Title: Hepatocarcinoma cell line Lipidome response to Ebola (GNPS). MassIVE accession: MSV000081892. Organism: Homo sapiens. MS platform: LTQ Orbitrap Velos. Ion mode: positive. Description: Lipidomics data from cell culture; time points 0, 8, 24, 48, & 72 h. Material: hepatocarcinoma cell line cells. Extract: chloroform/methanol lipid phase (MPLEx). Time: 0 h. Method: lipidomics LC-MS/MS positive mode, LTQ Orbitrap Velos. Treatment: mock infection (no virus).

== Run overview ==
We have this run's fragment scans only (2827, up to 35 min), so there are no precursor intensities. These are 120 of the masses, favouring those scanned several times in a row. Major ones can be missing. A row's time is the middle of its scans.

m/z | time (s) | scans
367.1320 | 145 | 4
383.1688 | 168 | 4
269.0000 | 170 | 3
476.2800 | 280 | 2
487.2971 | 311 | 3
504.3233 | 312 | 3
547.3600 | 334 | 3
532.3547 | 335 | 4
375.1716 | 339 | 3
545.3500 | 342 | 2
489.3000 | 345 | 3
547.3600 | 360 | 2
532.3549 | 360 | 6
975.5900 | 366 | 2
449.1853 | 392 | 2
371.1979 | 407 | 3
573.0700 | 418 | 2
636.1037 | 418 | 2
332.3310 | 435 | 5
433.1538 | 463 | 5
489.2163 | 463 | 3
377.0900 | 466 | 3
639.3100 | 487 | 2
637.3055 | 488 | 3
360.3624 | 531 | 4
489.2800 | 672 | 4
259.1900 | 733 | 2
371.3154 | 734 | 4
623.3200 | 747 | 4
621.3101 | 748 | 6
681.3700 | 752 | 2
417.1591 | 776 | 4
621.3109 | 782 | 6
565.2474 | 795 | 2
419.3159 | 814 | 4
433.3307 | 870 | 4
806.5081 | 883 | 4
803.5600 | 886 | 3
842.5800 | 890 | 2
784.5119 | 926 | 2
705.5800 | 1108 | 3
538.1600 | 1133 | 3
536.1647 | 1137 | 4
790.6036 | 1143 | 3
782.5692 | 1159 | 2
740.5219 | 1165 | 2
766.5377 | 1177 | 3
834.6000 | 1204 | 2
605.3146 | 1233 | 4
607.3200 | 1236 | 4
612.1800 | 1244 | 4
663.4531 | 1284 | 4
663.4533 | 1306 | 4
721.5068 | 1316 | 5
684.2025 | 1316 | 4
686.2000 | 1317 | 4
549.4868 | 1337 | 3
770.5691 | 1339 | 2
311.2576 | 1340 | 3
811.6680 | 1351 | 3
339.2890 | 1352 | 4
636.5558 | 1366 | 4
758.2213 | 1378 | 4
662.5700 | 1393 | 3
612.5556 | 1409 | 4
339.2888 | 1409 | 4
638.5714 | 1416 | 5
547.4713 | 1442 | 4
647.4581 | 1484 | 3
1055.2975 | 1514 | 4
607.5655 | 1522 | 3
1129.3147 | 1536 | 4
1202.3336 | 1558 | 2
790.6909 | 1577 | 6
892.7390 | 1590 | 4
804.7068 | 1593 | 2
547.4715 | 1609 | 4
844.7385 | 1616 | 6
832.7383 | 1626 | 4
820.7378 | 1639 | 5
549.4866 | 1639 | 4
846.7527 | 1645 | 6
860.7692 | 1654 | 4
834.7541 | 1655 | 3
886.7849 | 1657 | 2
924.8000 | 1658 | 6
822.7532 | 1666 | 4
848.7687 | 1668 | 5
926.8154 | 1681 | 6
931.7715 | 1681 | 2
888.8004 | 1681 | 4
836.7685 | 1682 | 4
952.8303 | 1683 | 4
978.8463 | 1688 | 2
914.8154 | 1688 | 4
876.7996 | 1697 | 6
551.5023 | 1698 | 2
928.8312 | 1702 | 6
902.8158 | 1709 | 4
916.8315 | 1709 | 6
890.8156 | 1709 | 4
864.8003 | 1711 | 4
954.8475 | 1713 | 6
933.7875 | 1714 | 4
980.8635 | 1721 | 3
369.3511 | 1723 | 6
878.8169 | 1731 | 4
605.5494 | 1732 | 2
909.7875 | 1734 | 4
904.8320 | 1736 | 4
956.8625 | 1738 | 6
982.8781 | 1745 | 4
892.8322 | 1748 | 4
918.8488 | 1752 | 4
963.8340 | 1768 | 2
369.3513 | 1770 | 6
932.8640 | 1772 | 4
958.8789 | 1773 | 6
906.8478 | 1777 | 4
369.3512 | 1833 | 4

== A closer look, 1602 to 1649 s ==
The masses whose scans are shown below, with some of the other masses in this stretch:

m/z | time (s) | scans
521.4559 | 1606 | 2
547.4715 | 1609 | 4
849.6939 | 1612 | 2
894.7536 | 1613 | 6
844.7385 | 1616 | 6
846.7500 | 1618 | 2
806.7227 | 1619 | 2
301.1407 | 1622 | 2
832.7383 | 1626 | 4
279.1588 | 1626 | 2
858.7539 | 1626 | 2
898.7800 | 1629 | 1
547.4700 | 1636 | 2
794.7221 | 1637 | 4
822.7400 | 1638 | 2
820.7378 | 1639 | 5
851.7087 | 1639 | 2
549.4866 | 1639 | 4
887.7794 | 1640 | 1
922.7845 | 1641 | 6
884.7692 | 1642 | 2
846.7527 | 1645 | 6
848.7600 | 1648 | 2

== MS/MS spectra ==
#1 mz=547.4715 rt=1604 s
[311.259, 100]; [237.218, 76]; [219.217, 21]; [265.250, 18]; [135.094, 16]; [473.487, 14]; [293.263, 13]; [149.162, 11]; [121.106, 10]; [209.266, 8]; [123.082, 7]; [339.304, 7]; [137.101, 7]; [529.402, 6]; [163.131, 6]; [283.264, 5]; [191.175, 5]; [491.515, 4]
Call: Composition C35H63O4+; not identified further.

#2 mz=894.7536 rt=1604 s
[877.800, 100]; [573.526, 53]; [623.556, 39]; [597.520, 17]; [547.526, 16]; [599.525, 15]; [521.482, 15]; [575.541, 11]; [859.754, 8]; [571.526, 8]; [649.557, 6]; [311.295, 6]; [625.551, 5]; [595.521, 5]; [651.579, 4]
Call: Tentative composition C57H100NO6+.

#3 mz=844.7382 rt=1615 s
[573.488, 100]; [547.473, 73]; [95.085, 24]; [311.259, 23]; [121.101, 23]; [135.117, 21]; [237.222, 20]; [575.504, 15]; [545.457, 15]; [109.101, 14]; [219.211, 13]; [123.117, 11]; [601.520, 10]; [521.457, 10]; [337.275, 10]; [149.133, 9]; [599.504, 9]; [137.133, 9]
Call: [M+NH4]+ of TG 50:4, C53H94O6 (rule-based lipid annotation).
Peak assignments:
95.085 = C7H11+
109.101 = C8H13+
121.101 = C9H13+
123.117 = C9H15+
135.117 = C10H15+
137.133 = C10H17+
149.133 = C11H17+
219.211 = C16H27+
237.222 = C16H29O+
311.259 = C19H35O3+
337.275 = C21H37O3+
521.457 = C33H61O4+
545.457 = C35H61O4+
547.473 = C35H63O4+
573.488 = C37H65O4+
575.504 = C37H67O4+
599.504 = C39H67O4+
601.520 = C39H69O4+

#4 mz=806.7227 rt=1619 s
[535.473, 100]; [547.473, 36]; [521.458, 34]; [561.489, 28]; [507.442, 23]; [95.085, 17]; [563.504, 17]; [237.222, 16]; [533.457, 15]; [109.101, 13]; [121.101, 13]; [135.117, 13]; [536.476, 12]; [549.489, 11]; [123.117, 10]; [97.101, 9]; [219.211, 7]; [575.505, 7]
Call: triacylglycerol; TG 47:2; C50H92O6; [M+NH4]+.
Peak assignments:
95.085 = C7H11+
97.101 = C7H13+
109.101 = C8H13+
121.101 = C9H13+
123.117 = C9H15+
135.117 = C10H15+
219.211 = C16H27+
237.222 = C16H29O+
507.442 = C32H59O4+
521.458 = C33H61O4+
533.457 = C34H61O4+
535.473 = C34H63O4+
547.473 = C35H63O4+
549.489 = C35H65O4+
561.489 = C36H65O4+
563.504 = C36H67O4+
575.505 = C37H67O4+

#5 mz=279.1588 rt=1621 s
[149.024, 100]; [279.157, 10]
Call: Likely formula C16H22O4 ([M+H]+, ion C16H23O4+). Confidence 0.95. Class: Benzene and substituted derivatives.
Candidates for C16H22O4 [M+H]+, with the chance of each:
46% Dibutyl phthalate, CCCCOC(=O)c1ccccc1C(=O)OCCCC
6% Diisobutyl phthalate, CC(C)COC(=O)c1ccccc1C(=O)OCC(C)C
5% Octyl hydrogen phthalate, CCCCCCCCOC(=O)c1ccccc1C(=O)O
43% something else
Peak assignments:
149.024 = C8H5O3+
279.157 = precursor

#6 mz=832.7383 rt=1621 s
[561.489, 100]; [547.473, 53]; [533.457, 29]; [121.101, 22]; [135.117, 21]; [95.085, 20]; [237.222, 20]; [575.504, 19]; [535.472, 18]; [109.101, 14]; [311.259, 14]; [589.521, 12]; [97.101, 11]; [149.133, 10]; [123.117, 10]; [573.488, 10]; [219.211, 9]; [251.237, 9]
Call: [M+NH4]+ of TG 49:3, C52H94O6 (rule-based lipid annotation).
Peak assignments:
95.085 = C7H11+
97.101 = C7H13+
109.101 = C8H13+
121.101 = C9H13+
123.117 = C9H15+
135.117 = C10H15+
149.133 = C11H17+
219.211 = C16H27+
237.222 = C16H29O+
251.237 = C17H31O+
311.259 = C19H35O3+
533.457 = C34H61O4+
535.472 = C34H63O4+
547.473 = C35H63O4+
561.489 = C36H65O4+
573.488 = C37H65O4+
575.504 = C37H67O4+
589.521 = C38H69O4+

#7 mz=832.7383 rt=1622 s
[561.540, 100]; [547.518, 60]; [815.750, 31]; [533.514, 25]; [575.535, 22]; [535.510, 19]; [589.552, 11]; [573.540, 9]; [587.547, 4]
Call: Tentative composition C52H98NO6+. This scan alone may not settle the call.

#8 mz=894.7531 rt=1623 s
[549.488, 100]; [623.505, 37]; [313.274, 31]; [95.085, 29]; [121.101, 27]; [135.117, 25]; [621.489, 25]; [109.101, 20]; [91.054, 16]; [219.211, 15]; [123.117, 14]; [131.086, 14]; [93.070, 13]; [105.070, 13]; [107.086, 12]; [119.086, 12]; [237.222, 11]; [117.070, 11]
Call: Lipid: TG 54:7 (C57H96O6, [M+NH4]+).
Peak assignments:
91.054 = C7H7+
93.070 = C7H9+
95.085 = C7H11+
105.070 = C8H9+
107.086 = C8H11+
109.101 = C8H13+
117.070 = C9H9+
119.086 = C9H11+
121.101 = C9H13+
123.117 = C9H15+
131.086 = C10H11+
135.117 = C10H15+
219.211 = C16H27+
237.222 = C16H29O+
313.274 = C19H37O3+
549.488 = C35H65O4+
621.489 = C41H65O4+
623.505 = C41H67O4+

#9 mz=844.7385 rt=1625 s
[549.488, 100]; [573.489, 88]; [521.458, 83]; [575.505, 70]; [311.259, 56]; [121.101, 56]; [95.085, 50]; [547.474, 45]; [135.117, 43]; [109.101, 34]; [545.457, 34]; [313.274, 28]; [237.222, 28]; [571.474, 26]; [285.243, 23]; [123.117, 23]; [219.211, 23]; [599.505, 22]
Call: triacylglycerol; TG 50:4; C53H94O6; [M+NH4]+. Sum composition; the individual chains are not resolved.
Peak assignments:
95.085 = C7H11+
109.101 = C8H13+
121.101 = C9H13+
123.117 = C9H15+
135.117 = C10H15+
219.211 = C16H27+
237.222 = C16H29O+
285.243 = C17H33O3+
311.259 = C19H35O3+
313.274 = C19H37O3+
521.458 = C33H61O4+
545.457 = C35H61O4+
547.474 = C35H63O4+
549.488 = C35H65O4+
571.474 = C37H63O4+
573.489 = C37H65O4+
575.505 = C37H67O4+
599.505 = C39H67O4+

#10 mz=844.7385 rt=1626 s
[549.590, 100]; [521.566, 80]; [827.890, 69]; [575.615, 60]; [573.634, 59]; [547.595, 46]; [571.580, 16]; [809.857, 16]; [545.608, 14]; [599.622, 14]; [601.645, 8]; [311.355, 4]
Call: Tentative composition C53H98NO6+.

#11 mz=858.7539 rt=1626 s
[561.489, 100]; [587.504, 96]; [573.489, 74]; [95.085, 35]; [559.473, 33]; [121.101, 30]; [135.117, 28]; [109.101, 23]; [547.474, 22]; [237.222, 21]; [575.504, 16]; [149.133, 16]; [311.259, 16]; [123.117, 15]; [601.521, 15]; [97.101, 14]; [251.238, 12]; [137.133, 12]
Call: Level 3: TG 51:4 | C54H96O6 | [M+NH4]+. Only the total of carbons and double bonds is known.
Peak assignments:
95.085 = C7H11+
97.101 = C7H13+
109.101 = C8H13+
121.101 = C9H13+
123.117 = C9H15+
135.117 = C10H15+
137.133 = C10H17+
149.133 = C11H17+
237.222 = C16H29O+
251.238 = C17H31O+
311.259 = C19H35O3+
547.474 = C35H63O4+
559.473 = C36H63O4+
561.489 = C36H65O4+
573.489 = C37H65O4+
575.504 = C37H67O4+
587.504 = C38H67O4+
601.521 = C39H69O4+

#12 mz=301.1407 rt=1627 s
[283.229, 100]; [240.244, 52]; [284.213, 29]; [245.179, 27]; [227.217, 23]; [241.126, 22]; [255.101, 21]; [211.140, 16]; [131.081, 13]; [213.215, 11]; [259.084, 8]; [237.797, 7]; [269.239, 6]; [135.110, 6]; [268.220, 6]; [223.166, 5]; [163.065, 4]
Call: Composition C16H22NaO4+; not identified further. Another ion of the same compound would help confirm this. Some main peaks are unassigned, so the spectrum may be mixed.

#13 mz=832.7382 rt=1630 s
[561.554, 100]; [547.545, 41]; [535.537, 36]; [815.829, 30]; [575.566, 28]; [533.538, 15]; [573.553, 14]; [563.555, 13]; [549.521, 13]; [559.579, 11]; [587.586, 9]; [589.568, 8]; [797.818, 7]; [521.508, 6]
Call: Tentative composition C52H98NO6+. This scan alone may not settle the call.

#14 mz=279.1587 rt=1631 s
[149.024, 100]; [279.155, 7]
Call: Likely formula C16H22O4 ([M+H]+, ion C16H23O4+). Confidence 0.95. Class: Benzene and substituted derivatives.
Candidates for C16H22O4 [M+H]+, with the chance of each:
29% Diisobutyl phthalate, CC(C)COC(=O)c1ccccc1C(=O)OCC(C)C
7% Octyl hydrogen phthalate, CCCCCCCCOC(=O)c1ccccc1C(=O)O
6% Dibutyl phthalate, CCCCOC(=O)c1ccccc1C(=O)OCCCC
3% 2-Methyl butyl propyl phthalate, CCCOC(=O)c1ccccc1C(=O)OCC(C)CC
55% something else
Peak assignments:
149.024 = C8H5O3+

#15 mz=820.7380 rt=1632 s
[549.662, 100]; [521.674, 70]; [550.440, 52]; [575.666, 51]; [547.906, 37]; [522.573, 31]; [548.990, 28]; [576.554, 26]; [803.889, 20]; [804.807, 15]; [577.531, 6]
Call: Tentative composition C51H98NO6+. Some main peaks are unassigned, so the spectrum may be mixed.

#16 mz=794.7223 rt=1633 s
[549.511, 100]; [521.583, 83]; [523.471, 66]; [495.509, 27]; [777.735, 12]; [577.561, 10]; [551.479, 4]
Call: Composition C49H96NO6+; not identified further. Confidence 0.93. Class: Glycerolipids.
Peak assignments:
523.471 = C33H63O4+

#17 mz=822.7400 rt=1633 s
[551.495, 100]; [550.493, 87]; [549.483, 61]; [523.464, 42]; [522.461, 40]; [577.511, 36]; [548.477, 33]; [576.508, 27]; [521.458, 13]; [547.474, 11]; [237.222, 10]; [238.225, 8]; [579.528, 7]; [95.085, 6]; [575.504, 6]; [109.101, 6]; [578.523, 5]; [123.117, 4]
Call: Low-mass fragments fit 109.101 C8H13+, 95.085 C7H11+.

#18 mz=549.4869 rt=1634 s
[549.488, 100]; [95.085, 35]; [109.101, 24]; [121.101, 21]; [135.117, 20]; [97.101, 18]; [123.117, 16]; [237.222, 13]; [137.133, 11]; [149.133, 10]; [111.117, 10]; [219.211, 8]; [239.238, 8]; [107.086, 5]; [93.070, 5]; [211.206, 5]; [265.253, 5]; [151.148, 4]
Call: Composition C35H65O4+; not identified further. Confidence 0.99. Class: Glycerolipids.
Peak assignments:
93.070 = C7H9+
95.085 = C7H11+
97.101 = C7H13+
107.086 = C8H11+
109.101 = C8H13+
111.117 = C8H15+
121.101 = C9H13+
123.117 = C9H15+
135.117 = C10H15+
137.133 = C10H17+
149.133 = C11H17+
151.148 = C11H19+
211.206 = C14H27O+
219.211 = C16H27+
237.222 = C16H29O+
239.238 = C16H31O+
265.253 = C18H33O+
549.488 = precursor

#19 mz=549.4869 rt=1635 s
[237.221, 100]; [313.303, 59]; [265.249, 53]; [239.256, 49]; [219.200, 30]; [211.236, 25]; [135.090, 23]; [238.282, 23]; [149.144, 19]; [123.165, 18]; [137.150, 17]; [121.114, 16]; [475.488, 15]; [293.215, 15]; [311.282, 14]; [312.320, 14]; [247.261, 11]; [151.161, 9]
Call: Tentative composition C35H65O4+.

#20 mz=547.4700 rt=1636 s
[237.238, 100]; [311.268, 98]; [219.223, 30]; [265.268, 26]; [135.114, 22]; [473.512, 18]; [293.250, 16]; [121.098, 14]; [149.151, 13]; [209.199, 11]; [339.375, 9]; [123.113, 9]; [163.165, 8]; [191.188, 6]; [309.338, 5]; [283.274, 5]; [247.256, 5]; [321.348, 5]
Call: Tentative composition C35H63O4+. This scan alone may not settle the call. Some main peaks are unassigned, so the spectrum may be mixed.

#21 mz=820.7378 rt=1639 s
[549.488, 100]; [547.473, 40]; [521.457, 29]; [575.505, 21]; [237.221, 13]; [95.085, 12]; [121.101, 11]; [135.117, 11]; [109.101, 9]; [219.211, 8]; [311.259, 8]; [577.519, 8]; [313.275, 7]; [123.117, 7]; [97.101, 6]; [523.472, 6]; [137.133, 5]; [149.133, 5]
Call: Lipid: TG 48:2 (C51H94O6, [M+NH4]+).
Peak assignments:
95.085 = C7H11+
97.101 = C7H13+
109.101 = C8H13+
121.101 = C9H13+
123.117 = C9H15+
135.117 = C10H15+
137.133 = C10H17+
149.133 = C11H17+
219.211 = C16H27+
237.221 = C16H29O+
311.259 = C19H35O3+
313.275 = C19H37O3+
521.457 = C33H61O4+
523.472 = C33H63O4+
547.473 = C35H63O4+
549.488 = C35H65O4+
575.505 = C37H67O4+
577.519 = C37H69O4+

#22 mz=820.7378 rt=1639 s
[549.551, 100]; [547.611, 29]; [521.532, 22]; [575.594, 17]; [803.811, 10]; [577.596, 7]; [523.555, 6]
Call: Composition C51H98NO6+; not identified further. Confidence 0.98. Class: Glycerolipids. This scan alone may not settle the call.

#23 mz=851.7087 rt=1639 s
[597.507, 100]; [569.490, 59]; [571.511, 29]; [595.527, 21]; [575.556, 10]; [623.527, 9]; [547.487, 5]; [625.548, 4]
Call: Likely formula C53H96O6 ([M+Na]+, ion C53H96NaO6+). Confidence 0.90. Class: Glycerolipids. This scan alone may not settle the call.
Peak assignments:
547.487 = C37H64NaO+
569.490 = C36H66NaO3+
571.511 = C38H67O3+
575.556 = C42H71+
595.527 = C35H72NaO5+
623.527 = C38H71O6+

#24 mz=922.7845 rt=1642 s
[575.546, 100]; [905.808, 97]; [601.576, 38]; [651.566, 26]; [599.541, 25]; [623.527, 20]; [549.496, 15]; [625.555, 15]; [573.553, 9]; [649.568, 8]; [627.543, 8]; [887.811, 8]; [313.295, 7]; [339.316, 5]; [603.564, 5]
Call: Composition C59H104NO6+; not identified further.

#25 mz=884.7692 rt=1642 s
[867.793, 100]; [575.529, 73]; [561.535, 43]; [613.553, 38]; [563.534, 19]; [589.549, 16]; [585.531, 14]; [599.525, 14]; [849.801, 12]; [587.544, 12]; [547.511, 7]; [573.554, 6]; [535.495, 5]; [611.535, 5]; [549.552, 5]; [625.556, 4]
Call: Tentative composition C56H102NO6+.

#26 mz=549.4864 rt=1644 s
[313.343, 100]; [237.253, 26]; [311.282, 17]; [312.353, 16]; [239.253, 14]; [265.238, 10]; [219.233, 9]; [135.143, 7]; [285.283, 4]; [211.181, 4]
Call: Composition C35H65O4+; not identified further. This scan alone may not settle the call.

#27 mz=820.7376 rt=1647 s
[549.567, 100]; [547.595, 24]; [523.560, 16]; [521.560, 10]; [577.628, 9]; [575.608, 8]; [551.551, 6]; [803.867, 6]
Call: Tentative composition C51H98NO6+. This scan alone may not settle the call.

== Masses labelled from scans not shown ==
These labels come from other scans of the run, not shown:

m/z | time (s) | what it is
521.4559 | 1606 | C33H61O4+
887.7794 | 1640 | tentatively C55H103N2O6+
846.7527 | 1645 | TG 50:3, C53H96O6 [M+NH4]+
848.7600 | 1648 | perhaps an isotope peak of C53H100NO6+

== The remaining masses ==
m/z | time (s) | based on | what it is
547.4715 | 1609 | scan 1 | probably C35H63O4+
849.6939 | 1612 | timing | probably [M+Na]+ of the molecule that gives 844.7385 (TG 50:4)
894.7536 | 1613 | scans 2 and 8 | TG 54:7, C57H96O6 [M+NH4]+
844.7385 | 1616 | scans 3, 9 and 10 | TG 50:4, C53H94O6 [M+NH4]+
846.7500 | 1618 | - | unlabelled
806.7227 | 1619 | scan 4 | TG 47:2, C50H92O6 [M+NH4]+
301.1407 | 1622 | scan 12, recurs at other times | probably C16H22NaO4+ (the spectrum may be mixed) (perhaps background, or a peak's tail)
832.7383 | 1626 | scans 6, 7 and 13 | TG 49:3, C52H94O6 [M+NH4]+
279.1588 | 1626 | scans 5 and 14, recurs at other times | probably C16H22O4 [M+H]+ (perhaps background, or a peak's tail)
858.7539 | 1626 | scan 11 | TG 51:4, C54H96O6 [M+NH4]+
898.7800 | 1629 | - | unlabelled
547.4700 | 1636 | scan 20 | tentatively C35H63O4+ (the spectrum may be mixed)
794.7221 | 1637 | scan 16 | C49H96NO6+
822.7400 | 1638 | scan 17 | unlabelled
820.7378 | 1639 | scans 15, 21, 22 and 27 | TG 48:2, C51H94O6 [M+NH4]+
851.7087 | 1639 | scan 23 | probably C53H96O6 [M+Na]+
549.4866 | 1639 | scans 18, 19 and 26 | C35H65O4+
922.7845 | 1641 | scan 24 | probably C59H104NO6+
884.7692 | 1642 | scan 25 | tentatively C56H102NO6+

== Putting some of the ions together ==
- At 1616 s, 2 masses probably come from one molecule, TG 50:4 (C53H94O6): 844.7385 [M+NH4]+ and 849.6939 [M+Na]+.